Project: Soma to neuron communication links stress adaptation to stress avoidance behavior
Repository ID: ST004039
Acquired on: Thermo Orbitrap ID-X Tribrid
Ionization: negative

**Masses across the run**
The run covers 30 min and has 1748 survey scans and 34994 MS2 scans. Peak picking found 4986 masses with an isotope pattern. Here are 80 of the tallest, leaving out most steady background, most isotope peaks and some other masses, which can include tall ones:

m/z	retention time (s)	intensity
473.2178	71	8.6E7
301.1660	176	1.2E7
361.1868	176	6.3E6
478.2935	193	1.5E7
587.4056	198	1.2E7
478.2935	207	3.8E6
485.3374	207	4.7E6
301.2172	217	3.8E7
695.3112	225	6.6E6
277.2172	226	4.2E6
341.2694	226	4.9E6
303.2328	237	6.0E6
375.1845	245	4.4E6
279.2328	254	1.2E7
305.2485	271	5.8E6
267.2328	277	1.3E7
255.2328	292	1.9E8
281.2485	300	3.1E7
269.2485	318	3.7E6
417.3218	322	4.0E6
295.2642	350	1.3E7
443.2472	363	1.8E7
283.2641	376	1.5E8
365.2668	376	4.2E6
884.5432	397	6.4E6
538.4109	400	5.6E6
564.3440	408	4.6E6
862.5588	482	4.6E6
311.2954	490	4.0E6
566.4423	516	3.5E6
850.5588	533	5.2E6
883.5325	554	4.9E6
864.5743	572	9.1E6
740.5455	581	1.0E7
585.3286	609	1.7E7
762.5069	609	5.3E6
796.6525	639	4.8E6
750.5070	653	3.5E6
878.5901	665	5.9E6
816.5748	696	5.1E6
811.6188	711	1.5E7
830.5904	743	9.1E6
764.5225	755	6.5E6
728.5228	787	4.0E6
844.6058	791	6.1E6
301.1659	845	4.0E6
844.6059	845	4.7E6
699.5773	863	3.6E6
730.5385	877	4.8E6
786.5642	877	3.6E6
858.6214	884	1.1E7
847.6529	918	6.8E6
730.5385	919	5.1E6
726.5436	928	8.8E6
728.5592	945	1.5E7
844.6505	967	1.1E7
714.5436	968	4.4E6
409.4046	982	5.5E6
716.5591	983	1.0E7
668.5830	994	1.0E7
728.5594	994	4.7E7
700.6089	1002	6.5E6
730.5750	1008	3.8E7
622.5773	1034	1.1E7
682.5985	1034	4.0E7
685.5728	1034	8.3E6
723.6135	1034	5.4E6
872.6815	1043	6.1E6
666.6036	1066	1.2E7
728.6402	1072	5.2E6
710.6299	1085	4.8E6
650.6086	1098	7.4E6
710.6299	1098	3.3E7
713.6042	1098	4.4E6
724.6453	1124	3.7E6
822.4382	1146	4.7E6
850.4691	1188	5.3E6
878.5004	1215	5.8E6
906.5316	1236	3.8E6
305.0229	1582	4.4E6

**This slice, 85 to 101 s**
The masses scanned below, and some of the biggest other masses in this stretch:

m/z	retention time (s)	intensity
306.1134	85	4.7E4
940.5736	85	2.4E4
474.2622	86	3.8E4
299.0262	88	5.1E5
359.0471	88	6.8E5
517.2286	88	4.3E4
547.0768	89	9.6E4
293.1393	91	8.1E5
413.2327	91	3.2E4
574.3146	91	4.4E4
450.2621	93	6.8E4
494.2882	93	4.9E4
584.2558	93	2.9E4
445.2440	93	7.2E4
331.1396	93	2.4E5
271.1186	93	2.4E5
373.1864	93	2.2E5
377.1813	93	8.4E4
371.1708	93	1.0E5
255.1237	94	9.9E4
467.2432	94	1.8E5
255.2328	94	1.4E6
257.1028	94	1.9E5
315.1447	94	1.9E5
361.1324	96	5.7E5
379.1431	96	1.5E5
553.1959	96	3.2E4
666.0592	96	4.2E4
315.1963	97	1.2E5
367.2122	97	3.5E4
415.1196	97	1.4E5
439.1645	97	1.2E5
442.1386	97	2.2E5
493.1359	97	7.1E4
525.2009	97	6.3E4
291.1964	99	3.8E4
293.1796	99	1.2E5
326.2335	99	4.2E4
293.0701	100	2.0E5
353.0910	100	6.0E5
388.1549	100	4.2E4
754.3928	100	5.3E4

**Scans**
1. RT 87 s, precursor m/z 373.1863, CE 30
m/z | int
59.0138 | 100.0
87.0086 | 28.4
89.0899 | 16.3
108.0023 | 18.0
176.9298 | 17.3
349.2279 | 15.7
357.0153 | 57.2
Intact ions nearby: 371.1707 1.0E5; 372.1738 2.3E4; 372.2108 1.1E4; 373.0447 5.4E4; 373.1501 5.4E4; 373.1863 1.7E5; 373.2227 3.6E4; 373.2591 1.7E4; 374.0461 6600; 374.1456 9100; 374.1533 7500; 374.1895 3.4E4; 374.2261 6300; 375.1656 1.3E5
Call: Best ion formula, uncertain: C18H29O8-. A better scan would help confirm this.
Peaks:
- 87.0086 C3H3O3-
- 59.0138 C2H3O2-

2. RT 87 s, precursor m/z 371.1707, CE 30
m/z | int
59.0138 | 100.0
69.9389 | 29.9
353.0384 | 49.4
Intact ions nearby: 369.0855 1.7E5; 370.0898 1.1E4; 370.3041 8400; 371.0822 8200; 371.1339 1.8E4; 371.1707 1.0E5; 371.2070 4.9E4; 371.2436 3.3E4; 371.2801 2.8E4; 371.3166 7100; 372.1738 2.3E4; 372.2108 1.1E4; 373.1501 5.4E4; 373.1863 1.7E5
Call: Best ion formula, uncertain: C18H27O8-. The spectrum may be mixed.
Peaks:
- 59.0138 C2H3O2-

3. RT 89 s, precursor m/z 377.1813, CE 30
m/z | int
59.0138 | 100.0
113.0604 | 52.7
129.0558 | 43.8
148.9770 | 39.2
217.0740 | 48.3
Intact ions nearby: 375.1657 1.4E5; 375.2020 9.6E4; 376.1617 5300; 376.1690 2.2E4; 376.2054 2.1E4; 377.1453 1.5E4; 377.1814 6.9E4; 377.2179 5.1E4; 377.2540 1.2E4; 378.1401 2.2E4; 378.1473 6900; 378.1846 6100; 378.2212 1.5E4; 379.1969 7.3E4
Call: Best ion formula, uncertain: C17H29O9-. A better scan would help confirm this. The spectrum may be mixed.
Peaks:
- 129.0558 C6H9O3-
- 113.0604 C6H9O2-
- 59.0138 C2H3O2-

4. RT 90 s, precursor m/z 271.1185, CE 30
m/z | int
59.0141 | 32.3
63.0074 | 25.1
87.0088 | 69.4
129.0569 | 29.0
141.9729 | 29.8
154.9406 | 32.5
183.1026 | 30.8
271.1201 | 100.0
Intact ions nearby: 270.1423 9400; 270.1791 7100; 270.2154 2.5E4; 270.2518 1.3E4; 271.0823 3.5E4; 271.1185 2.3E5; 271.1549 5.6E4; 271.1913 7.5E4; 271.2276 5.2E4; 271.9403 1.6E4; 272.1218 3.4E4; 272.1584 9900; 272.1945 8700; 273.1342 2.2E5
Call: Best ion formula, uncertain: C13H19O6-. A better scan would help confirm this.
Peaks:
- 271.1201 C13H19O6- precursor
- 183.1026 C10H15O3- (C3H4O3 lost)
- 87.0088 C3H3O3-
- 59.0141 C2H3O2-

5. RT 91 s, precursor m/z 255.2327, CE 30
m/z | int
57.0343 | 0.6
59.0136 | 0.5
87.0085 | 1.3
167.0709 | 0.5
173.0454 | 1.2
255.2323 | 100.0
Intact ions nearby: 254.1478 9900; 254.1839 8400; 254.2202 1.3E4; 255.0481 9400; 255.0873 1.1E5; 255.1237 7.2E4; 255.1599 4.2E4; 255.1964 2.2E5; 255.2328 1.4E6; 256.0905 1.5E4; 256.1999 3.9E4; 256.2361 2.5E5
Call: Best ion formula, uncertain: C16H31O2-.

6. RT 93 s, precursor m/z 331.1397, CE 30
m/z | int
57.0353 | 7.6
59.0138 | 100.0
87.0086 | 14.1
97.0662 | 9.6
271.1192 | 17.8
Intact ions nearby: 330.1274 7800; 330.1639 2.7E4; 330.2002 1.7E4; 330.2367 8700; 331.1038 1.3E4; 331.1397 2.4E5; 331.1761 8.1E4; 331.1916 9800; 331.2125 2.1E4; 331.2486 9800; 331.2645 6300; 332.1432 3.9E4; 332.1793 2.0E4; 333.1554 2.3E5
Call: The ion is C15H23O8-.
Peaks:
- 271.1192 C13H19O6- (C2H4O2 lost)
- 97.0662 C6H9O-
- 87.0086 C3H3O3-
- 59.0138 C2H3O2-
- 57.0353 C3H5O-

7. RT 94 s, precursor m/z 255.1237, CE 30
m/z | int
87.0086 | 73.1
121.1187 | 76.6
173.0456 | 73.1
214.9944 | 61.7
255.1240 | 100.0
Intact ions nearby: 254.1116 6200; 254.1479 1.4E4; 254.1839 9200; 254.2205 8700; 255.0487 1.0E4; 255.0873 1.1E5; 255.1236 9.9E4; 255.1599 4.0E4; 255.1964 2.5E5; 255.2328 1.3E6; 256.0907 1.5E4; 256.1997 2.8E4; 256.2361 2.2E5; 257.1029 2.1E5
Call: The ion is C13H19O5-. A better scan would help confirm this. The spectrum may be mixed.
Peaks:
- 255.1240 C13H19O5- precursor
- 173.0456 C7H9O5- (C6H10 lost)
- 87.0086 C3H3O3-

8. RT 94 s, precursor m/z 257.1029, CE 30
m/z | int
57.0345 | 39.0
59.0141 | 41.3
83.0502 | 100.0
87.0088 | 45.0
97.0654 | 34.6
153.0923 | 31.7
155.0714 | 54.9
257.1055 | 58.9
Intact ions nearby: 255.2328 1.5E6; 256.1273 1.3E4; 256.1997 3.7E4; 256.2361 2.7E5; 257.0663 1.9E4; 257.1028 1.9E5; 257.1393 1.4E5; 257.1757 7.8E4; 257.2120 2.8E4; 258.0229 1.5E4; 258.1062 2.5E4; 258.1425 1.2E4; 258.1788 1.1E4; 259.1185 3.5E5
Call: The ion is C12H17O6-.
Peaks:
- 257.1055 C12H17O6- precursor
- 155.0714 C8H11O3-
- 153.0923 C9H13O2-
- 97.0654 C6H9O-
- 87.0088 C3H3O3-
- 83.0502 C5H7O-
- 59.0141 C2H3O2-
- 57.0345 C3H5O-

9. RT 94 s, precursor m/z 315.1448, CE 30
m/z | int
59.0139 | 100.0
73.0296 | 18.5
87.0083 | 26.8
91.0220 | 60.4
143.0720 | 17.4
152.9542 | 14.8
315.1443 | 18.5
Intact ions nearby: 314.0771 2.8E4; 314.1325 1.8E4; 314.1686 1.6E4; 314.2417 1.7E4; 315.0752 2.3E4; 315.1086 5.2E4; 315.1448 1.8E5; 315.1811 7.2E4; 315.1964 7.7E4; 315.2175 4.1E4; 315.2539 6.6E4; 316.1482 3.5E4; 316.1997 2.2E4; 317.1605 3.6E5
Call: Best ion formula, uncertain: C15H23O7-. A better scan would help confirm this. The spectrum may be mixed.
Peaks:
- 315.1443 C15H23O7- precursor
- 143.0720 C7H11O3-
- 87.0083 C3H3O3-
- 73.0296 C3H5O2-
- 59.0139 C2H3O2-

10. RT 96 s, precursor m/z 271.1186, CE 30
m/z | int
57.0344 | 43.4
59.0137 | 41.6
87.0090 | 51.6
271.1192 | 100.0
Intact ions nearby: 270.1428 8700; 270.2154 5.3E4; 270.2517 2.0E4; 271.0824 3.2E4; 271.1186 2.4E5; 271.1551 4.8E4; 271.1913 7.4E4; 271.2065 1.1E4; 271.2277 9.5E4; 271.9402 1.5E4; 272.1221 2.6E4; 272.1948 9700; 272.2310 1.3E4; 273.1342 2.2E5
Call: The ion is C13H19O6-.
Peaks:
- 271.1192 C13H19O6- precursor
- 87.0090 C3H3O3-
- 59.0137 C2H3O2-
- 57.0344 C3H5O-

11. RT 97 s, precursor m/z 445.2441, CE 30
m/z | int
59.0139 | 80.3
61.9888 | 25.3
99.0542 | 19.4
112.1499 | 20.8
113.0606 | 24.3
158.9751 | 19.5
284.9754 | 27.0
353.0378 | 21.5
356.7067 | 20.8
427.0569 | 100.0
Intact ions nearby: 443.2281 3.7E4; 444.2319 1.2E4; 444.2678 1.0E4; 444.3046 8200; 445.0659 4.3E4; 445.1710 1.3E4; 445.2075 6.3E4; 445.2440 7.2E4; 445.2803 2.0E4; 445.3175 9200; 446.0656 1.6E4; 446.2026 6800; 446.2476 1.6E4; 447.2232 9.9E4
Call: The ion is C22H37O9-. This ion alone may not settle the call. Much of the strong signal is not assigned to this ion. The spectrum may be mixed.

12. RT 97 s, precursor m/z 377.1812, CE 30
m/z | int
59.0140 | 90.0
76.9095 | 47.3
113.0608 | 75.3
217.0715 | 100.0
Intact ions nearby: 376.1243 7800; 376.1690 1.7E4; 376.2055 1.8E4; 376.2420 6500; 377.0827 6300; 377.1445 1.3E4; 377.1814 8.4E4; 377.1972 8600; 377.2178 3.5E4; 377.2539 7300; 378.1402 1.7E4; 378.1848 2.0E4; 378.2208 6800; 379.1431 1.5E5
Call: Best ion formula, uncertain: C17H29O9-.
Peaks:
- 217.0715 C9H13O6-
- 113.0608 C6H9O2-
- 59.0140 C2H3O2-

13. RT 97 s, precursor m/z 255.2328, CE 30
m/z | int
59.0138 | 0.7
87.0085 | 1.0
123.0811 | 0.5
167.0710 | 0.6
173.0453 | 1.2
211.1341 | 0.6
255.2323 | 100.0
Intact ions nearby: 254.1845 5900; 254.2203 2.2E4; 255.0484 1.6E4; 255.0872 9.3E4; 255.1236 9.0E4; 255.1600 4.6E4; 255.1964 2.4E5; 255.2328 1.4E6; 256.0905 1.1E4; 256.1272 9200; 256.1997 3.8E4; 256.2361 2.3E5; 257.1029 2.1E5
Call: Ion C16H31O2-, likely [M-H]- of C16H32O2; structure open.

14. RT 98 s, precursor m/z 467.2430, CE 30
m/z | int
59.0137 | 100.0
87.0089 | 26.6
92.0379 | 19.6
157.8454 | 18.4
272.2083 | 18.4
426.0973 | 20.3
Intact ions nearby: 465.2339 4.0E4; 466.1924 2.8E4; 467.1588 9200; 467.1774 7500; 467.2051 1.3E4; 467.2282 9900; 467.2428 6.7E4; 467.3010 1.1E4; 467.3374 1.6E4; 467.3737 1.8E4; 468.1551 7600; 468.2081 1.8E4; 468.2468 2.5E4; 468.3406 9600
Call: No confident formula. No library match. The spectrum may be mixed.

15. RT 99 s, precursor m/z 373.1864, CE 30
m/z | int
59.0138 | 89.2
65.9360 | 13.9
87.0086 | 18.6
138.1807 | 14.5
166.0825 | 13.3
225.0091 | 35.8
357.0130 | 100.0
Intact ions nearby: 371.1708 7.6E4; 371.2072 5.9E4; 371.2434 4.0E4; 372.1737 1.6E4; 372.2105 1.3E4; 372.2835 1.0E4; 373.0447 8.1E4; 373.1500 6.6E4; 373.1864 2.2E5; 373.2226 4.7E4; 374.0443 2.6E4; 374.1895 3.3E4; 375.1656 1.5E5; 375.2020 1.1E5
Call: Best ion formula, uncertain: C18H29O8-. A better scan would help confirm this. Much of the strong signal is not assigned to this ion.

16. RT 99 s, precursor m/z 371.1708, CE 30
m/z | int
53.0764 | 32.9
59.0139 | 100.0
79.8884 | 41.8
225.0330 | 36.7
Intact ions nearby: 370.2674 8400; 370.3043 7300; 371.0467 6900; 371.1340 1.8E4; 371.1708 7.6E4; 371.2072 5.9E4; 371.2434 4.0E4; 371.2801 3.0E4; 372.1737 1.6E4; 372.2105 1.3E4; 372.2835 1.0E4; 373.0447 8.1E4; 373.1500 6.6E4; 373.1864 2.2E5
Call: The ion is C18H27O8-. A better scan would help confirm this. Much of the strong signal is not assigned to this ion. The spectrum may be mixed.

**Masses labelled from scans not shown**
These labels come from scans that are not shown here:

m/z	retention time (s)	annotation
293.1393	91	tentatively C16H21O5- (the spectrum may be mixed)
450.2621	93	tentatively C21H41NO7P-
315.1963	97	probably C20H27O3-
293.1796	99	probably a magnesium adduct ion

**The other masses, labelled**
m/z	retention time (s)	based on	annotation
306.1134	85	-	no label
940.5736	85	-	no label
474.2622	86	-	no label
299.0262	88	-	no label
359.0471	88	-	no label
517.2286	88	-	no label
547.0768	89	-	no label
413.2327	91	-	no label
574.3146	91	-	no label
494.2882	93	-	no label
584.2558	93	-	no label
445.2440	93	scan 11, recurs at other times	probably C22H37O9- (the spectrum may be mixed) (perhaps background, or a peak's tail)
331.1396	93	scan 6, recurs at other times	C15H23O8- (perhaps background, or a peak's tail)
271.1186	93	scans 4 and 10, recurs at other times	tentatively C13H19O6- (perhaps background, or a peak's tail)
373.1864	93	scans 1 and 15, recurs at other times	tentatively C18H29O8- (perhaps background, or a peak's tail)
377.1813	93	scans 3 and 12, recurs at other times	tentatively C17H29O9- (the spectrum may be mixed) (perhaps background, or a peak's tail)
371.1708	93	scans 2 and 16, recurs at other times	tentatively C18H27O8- (the spectrum may be mixed) (perhaps background, or a peak's tail)
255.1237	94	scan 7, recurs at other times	probably C13H19O5- (the spectrum may be mixed) (perhaps background, or a peak's tail)
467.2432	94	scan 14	no label
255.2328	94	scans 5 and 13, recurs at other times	probably C16H32O2 [M-H]- (perhaps background, or a peak's tail)
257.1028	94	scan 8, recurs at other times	C12H17O6- (perhaps background, or a peak's tail)
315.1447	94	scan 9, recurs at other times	tentatively C15H23O7- (the spectrum may be mixed) (perhaps background, or a peak's tail)
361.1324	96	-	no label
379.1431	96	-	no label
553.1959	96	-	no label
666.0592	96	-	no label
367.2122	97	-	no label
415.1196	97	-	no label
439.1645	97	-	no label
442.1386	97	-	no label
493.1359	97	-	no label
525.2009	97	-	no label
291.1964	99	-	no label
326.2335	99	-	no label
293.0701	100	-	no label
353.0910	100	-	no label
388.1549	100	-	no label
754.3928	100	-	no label